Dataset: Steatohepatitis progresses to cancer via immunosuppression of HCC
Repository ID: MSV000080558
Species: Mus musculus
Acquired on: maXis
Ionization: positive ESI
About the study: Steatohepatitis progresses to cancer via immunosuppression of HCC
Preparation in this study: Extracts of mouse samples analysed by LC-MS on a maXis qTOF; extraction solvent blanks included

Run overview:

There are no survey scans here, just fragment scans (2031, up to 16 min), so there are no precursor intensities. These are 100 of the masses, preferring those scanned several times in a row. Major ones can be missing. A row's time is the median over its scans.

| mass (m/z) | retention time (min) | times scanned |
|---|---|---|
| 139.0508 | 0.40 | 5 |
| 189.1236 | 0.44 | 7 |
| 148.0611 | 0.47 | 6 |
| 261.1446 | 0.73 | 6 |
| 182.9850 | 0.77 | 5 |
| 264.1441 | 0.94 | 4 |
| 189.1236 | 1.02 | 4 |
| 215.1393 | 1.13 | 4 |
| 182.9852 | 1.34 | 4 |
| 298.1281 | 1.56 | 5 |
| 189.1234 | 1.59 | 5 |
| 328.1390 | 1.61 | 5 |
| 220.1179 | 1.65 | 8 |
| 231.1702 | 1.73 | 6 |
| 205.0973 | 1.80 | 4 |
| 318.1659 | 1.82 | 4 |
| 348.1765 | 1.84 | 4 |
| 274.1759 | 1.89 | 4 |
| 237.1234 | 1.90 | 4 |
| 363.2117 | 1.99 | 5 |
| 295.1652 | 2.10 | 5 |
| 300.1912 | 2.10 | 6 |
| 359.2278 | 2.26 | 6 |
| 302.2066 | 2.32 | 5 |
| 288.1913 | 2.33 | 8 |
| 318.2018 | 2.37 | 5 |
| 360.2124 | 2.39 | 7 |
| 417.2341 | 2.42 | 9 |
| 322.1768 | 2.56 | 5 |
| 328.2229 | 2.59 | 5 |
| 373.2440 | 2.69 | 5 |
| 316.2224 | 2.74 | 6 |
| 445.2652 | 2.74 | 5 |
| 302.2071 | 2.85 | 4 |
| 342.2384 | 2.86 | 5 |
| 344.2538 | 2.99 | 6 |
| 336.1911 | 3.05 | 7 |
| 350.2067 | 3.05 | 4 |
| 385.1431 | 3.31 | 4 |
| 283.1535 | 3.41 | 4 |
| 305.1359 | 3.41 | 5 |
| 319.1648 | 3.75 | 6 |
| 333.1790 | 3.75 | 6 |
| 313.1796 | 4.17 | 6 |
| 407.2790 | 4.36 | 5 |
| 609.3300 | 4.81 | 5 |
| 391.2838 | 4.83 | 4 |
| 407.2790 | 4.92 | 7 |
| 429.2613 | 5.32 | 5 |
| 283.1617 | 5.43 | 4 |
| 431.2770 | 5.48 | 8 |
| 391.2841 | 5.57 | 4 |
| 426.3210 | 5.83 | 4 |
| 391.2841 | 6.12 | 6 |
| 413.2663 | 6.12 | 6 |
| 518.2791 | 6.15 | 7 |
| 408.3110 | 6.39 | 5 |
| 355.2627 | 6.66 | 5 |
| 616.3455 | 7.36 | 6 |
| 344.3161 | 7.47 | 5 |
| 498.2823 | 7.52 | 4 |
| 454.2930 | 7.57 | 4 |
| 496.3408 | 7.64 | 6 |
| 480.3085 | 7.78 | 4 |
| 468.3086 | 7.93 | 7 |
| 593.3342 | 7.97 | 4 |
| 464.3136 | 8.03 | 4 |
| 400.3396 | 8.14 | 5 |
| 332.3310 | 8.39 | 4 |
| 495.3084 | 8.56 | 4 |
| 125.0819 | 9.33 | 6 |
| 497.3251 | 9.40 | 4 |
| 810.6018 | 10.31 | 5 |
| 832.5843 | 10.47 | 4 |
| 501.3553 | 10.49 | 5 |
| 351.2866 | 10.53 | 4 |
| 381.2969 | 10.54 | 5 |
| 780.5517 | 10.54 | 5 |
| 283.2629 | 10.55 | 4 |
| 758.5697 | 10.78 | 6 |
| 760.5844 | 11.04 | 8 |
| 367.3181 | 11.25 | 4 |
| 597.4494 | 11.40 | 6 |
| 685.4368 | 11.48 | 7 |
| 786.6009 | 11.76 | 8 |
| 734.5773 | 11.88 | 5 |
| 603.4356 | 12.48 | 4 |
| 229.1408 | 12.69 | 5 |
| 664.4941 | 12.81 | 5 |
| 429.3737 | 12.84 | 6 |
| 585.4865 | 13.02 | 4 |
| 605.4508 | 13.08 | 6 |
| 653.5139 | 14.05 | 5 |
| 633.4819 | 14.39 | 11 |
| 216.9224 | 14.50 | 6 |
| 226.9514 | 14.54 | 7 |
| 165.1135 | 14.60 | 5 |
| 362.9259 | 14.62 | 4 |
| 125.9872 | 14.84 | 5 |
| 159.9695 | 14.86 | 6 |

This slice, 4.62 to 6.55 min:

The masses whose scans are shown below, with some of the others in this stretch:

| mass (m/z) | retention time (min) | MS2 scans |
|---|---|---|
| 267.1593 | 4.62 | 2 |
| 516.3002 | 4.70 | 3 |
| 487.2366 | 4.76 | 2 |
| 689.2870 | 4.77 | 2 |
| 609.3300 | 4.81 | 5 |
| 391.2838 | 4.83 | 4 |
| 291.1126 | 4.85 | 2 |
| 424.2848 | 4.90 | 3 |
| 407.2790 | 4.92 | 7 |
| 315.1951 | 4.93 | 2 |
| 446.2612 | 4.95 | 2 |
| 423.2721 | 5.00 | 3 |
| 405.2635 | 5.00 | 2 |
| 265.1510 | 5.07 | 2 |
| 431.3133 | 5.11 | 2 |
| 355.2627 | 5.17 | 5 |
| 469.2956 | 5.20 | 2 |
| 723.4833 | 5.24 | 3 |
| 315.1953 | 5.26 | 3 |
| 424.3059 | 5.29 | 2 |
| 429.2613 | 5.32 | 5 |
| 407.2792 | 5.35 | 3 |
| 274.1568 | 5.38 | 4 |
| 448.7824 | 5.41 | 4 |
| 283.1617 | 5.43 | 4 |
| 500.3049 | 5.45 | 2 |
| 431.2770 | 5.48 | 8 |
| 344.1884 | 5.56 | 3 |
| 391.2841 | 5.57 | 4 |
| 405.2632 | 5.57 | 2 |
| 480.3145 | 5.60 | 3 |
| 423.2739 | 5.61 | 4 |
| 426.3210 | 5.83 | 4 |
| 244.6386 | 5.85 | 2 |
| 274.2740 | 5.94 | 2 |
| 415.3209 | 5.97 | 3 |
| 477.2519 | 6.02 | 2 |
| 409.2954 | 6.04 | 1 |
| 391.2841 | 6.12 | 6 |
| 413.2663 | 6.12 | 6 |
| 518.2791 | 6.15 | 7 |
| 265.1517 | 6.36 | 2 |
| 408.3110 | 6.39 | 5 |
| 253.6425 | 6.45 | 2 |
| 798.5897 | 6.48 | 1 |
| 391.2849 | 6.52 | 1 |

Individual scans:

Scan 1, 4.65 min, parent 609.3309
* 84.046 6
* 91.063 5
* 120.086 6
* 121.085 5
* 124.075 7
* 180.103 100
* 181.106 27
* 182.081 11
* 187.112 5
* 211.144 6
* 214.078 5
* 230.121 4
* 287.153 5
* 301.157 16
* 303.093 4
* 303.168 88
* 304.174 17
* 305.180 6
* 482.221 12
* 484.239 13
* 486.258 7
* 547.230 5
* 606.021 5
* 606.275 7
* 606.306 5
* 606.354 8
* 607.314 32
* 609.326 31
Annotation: Fragment formulas: 484.239 C26H34N3O6+, 182.081 C9H12NO3+, 180.103 C10H14NO2+, 124.075 C7H10NO+. Best ion formula, uncertain: C33H45N4O7+.
Possible structures for C33H44N4O7 [M+H]+ (probability): CCC1=C(C)C(Cc2[nH]c(Cc3[nH]c(CC4NC(=O)C(C)=C4CCO)c(C)c3CCC(=O)O)c(CCC(=O)O)c2C)NC1=O 0.19; not listed 0.81

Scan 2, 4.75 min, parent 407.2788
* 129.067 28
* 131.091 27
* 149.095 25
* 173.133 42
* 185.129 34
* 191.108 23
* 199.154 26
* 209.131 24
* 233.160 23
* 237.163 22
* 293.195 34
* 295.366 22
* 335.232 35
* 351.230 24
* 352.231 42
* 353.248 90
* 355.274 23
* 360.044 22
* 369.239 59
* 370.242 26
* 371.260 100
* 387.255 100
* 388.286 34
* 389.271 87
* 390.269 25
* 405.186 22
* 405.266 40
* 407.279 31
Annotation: Losses from the precursor: H2O to 389.271, 2 H2O to 371.260, 3 H2O to 353.248. Fragments: 389.271 C24H37O4+, 371.260 C24H35O3+, 353.248 C24H33O2+, 209.131 C16H17+, 173.133 C13H17+, 149.095 C10H13O+. The ion is C24H39O5+.

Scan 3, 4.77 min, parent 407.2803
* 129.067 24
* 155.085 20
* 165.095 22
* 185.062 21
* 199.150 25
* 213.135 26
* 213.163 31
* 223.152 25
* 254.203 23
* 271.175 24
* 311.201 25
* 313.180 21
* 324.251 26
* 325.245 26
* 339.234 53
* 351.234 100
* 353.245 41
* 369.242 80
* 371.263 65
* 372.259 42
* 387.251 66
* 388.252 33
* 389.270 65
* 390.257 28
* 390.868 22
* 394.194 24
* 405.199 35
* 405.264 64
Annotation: Losses from the precursor: H2O to 389.270. Best ion formula, uncertain: C24H39O5+.

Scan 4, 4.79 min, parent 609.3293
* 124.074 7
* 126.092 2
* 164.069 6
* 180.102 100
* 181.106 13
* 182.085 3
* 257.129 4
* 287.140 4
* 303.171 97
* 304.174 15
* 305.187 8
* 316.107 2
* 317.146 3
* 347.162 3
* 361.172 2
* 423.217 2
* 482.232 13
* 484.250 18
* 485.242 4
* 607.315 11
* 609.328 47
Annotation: C33H45N4O7+; most likely C33H44N4O7 as [M+H]+. No structure assigned. Class: Tetrapyrroles and derivatives.

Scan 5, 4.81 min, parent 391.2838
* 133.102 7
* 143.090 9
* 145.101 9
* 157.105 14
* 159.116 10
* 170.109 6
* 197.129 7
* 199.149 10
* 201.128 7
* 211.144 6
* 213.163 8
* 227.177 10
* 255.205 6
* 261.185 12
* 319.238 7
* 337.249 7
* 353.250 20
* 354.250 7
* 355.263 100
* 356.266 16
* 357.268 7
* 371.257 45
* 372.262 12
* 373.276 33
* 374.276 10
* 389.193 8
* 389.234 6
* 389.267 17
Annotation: The ion is C24H39O4+. Class: Steroids and steroid derivatives.

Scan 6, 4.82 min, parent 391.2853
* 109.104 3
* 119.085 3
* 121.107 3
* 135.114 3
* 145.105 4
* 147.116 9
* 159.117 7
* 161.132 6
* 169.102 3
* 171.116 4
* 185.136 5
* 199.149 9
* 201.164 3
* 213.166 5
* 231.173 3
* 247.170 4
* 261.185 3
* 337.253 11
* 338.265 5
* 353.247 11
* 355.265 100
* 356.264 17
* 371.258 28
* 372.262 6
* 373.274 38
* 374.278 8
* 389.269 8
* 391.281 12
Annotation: Peaks explained: 373.274 C24H37O3+, 355.265 C24H35O2+. The ion is C24H39O4+. Class: Steroids and steroid derivatives.

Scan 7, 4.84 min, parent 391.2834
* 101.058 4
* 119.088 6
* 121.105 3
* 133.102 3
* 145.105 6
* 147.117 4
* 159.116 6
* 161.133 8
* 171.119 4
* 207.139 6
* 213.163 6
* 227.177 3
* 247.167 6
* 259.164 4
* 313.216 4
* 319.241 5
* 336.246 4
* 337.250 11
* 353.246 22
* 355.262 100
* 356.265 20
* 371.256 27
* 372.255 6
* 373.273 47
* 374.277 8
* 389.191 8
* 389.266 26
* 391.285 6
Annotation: The ion is C24H39O4+. Class: Steroids and steroid derivatives.

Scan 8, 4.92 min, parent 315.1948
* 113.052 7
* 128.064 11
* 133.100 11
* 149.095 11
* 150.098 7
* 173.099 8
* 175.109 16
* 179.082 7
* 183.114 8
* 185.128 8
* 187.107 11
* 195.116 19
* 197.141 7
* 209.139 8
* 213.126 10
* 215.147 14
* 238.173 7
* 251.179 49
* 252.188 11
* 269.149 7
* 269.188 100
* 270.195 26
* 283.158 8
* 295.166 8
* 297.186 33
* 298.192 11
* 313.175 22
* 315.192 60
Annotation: The ion is C20H27O3+.

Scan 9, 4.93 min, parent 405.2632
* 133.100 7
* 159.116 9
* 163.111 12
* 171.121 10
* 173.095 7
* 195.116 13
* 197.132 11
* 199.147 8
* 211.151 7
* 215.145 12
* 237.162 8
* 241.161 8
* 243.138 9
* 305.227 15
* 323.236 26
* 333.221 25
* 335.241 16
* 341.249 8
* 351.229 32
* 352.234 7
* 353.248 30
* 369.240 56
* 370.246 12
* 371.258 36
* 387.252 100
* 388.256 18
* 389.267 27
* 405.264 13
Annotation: The ion is C24H37O5+. Class: Steroids and steroid derivatives.

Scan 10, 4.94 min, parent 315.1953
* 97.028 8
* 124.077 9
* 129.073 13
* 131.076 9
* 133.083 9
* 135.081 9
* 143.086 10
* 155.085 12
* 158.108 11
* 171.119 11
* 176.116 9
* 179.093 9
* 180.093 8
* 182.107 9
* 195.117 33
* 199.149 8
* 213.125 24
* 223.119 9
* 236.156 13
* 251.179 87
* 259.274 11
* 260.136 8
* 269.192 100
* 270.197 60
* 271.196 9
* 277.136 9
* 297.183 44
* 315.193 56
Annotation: The ion is C20H27O3+.

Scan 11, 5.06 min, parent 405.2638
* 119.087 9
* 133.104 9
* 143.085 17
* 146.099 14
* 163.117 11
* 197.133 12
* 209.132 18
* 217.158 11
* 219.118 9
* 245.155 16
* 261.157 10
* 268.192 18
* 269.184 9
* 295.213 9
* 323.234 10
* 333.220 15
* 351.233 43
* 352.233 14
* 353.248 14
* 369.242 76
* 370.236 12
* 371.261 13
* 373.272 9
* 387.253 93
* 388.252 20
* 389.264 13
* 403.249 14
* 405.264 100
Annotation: The ion is C24H37O5+. Class: Steroids and steroid derivatives.
Possible structures for C24H36O5 [M+H]+ (probability): 6,7-diketolithocholic acid, CC(CCC(=O)O)C1CCC2C3C(=O)C(=O)C4CC(O)CCC4(C)C3CCC12C 0.05; 2beta,3beta-Dihydroxy-6-oxo-5alpha-chol-7-en-24-oic acid, CC(CCC(=O)O)C1CCC2C3=CC(=O)C4CC(O)C(O)CC4(C)C3CCC21C 0.04; 3alpha-Hydroxy-1,7-dioxo-5beta-cholan-24-oic Acid, CC(CCC(=O)O)C1CCC2C3C(=O)CC4CC(O)CC(=O)C4(C)C3CCC12C 0.03; not listed 0.88

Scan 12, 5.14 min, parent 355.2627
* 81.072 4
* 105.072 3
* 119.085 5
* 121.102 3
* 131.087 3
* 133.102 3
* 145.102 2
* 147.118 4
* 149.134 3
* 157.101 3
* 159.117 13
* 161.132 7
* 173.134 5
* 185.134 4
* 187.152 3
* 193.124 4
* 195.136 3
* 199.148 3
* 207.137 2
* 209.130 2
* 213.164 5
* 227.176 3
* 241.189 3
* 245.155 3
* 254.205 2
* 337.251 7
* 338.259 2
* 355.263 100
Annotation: The ion is C24H35O2+. Class: Steroids and steroid derivatives. Possibly formed in the source.

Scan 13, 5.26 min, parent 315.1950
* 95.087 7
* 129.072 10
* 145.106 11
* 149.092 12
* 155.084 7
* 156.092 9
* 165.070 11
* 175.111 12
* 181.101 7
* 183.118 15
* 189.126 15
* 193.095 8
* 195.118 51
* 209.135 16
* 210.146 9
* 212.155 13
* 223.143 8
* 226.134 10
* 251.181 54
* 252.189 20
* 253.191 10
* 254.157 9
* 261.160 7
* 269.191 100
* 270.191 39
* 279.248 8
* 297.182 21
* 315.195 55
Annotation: The ion is C20H27O3+.

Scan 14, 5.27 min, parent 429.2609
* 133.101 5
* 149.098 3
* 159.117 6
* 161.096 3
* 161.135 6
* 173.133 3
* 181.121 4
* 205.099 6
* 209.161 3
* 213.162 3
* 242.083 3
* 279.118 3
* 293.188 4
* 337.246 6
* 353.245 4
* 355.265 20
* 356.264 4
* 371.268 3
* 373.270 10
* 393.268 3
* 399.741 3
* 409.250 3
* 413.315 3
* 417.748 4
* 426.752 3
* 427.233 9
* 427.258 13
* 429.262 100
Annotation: The ion is C24H38NaO5+. Class: Steroids and steroid derivatives. This ion alone may not settle the call.

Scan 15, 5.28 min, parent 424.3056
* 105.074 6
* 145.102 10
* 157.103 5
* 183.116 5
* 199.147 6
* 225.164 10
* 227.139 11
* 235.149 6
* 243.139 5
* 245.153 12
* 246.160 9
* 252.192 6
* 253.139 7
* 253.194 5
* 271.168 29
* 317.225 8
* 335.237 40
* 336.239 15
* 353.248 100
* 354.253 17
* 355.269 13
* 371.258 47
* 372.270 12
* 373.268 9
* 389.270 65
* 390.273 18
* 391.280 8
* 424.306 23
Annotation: Fragment formulas: 389.270 C24H37O4+, 371.258 C24H35O3+, 353.248 C24H33O2+, 335.237 C24H31O+. C24H42NO5+; most likely C24H38O5 as [M+NH4]+. No structure assigned. Class: Steroids and steroid derivatives.

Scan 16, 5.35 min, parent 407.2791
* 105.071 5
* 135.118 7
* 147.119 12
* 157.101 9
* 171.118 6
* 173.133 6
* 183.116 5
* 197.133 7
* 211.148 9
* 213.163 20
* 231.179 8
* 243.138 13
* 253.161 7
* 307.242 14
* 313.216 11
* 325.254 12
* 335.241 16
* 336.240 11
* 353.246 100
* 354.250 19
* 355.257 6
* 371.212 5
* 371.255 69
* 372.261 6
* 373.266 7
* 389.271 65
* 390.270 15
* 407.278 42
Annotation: Elutes with scan 15, and the two masses fit one molecule, C24H38O5, as [M+NH4]+ there and [M+H]+ here. Losses: H2O (water) to 389.271, H4O2 (two waters) to 371.255. [M+H]+ of C24H38O5. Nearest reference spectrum 3-alpha-7-beta-12-keto, CC(CCC(=O)O)C1CCC2C3C(O)CC4CC(O)CCC4(C)C3CC(=O)C12C; the fit is partial, so an isomer is as likely. Class: Lipids and lipid-like molecules > Steroids and steroid derivatives.

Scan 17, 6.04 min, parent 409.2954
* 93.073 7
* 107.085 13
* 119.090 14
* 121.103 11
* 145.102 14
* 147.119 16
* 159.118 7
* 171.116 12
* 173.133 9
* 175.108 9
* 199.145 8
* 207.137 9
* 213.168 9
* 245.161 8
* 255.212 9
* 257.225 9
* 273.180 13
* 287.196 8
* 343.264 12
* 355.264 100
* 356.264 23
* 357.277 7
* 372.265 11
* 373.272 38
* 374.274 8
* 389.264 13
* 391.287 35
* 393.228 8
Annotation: Fragments: 391.287 C24H39O4+, 373.272 C24H37O3+, 355.264 C24H35O2+, 145.102 C11H13+. The ion is C24H41O5+. Class: Steroids and steroid derivatives.
Possible structures for C24H40O5 [M+H]+ (probability): Muricholic acid, CC(CCC(=O)O)C1CCC2C3C(O)C(O)C4CC(O)CCC4(C)C3CCC12C 0.07; 1,3,12-Trihydroxycholan-24-oic acid, CC(CCC(=O)O)C1CCC2C3CCC4CC(O)CC(O)C4(C)C3CC(O)C12C 0.04; not listed 0.89

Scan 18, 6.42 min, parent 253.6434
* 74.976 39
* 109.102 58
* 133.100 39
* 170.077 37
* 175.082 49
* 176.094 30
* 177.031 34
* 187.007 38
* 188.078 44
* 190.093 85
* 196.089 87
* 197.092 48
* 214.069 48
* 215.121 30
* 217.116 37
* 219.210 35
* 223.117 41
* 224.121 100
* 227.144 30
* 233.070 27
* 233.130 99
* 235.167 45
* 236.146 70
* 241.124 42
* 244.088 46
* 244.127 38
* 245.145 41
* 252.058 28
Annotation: No annotation.

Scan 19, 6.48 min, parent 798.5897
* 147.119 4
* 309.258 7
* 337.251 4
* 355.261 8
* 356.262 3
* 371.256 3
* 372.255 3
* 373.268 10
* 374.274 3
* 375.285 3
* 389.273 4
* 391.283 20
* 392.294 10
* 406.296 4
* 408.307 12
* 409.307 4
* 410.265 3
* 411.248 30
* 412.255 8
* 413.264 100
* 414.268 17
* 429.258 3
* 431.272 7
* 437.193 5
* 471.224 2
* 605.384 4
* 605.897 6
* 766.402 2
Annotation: The ion is C48H80NO8+. This ion alone may not settle the call.

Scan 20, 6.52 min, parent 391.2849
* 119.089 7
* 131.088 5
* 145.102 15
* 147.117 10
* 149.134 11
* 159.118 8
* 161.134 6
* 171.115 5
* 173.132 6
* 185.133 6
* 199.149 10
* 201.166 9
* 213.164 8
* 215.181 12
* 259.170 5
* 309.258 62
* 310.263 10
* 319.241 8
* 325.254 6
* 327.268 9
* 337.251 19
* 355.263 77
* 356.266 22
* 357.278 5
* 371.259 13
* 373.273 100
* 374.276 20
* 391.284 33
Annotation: [M+H]+ of C24H38O4. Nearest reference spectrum 12-Ketolithocholic acid, CC(CCC(=O)O)C1CCC2C3CCC4CC(O)CCC4(C)C3CC(=O)C12C; the fit is partial, so an isomer is as likely. (Steroids and steroid derivatives)

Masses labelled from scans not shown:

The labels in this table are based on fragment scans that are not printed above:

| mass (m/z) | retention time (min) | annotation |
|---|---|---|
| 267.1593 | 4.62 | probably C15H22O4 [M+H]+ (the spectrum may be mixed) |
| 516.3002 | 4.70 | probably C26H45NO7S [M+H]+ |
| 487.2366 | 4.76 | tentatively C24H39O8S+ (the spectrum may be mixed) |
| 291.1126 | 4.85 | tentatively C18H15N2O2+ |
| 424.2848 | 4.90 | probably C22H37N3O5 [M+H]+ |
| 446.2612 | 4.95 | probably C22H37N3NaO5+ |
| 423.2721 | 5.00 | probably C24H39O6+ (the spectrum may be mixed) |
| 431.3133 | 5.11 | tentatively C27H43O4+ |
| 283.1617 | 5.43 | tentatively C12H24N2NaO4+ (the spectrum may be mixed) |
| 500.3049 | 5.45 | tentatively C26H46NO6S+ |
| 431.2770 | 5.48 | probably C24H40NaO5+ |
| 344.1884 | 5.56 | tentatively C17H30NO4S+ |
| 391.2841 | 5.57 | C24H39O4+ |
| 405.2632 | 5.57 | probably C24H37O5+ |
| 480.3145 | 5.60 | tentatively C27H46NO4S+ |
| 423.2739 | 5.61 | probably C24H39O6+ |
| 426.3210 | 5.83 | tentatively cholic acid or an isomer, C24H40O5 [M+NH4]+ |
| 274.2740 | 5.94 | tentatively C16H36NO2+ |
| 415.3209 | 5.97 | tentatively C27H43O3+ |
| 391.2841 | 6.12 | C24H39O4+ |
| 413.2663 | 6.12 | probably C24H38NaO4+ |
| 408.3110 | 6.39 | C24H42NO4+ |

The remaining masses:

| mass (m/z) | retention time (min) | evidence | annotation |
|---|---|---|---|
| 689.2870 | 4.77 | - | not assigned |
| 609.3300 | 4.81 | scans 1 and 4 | probably C33H44N4O7 [M+H]+ |
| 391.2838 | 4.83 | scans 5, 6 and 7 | C24H39O4+ |
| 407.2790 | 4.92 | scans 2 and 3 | probably C24H39O5+ |
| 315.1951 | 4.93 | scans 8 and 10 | C20H27O3+ |
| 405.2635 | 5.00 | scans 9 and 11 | C24H37O5+ |
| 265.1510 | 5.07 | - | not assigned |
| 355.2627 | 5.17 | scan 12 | C24H35O2+ |
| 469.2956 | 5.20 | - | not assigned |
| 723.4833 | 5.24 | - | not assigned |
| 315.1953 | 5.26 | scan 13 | C20H27O3+ |
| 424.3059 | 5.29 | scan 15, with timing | probably [M+NH4]+ of the molecule that gives 407.2792 (tentatively 3-alpha-7-beta-12-keto or an isomer) |
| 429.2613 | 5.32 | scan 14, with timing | probably [M+Na]+ of the molecule that gives 407.2792 (tentatively 3-alpha-7-beta-12-keto or an isomer) |
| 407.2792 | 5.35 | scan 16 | tentatively 3-alpha-7-beta-12-keto or an isomer, C24H38O5 [M+H]+ |
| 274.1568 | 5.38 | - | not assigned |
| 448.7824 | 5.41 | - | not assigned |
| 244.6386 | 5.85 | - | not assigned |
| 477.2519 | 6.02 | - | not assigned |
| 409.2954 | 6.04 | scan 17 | C24H41O5+ |
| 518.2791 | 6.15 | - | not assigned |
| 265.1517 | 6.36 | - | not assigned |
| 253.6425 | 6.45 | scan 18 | not assigned |
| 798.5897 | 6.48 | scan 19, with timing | probably [2M+NH4]+ of the molecule that gives 391.2849 (tentatively 12-Ketolithocholic acid or an isomer) |
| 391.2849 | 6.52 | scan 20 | tentatively 12-Ketolithocholic acid or an isomer, C24H38O4 [M+H]+ |

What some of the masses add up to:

- At 5.35 min, 3 masses probably come from one molecule, tentatively 3-alpha-7-beta-12-keto or an isomer (C24H38O5): 407.2792 [M+H]+, 429.2613 [M+Na]+ and 424.3059 [M+NH4]+.
- At 6.52 min, 2 masses probably come from one molecule, tentatively 12-Ketolithocholic acid or an isomer (C24H38O4): 391.2849 [M+H]+ and 798.5897 [2M+NH4]+.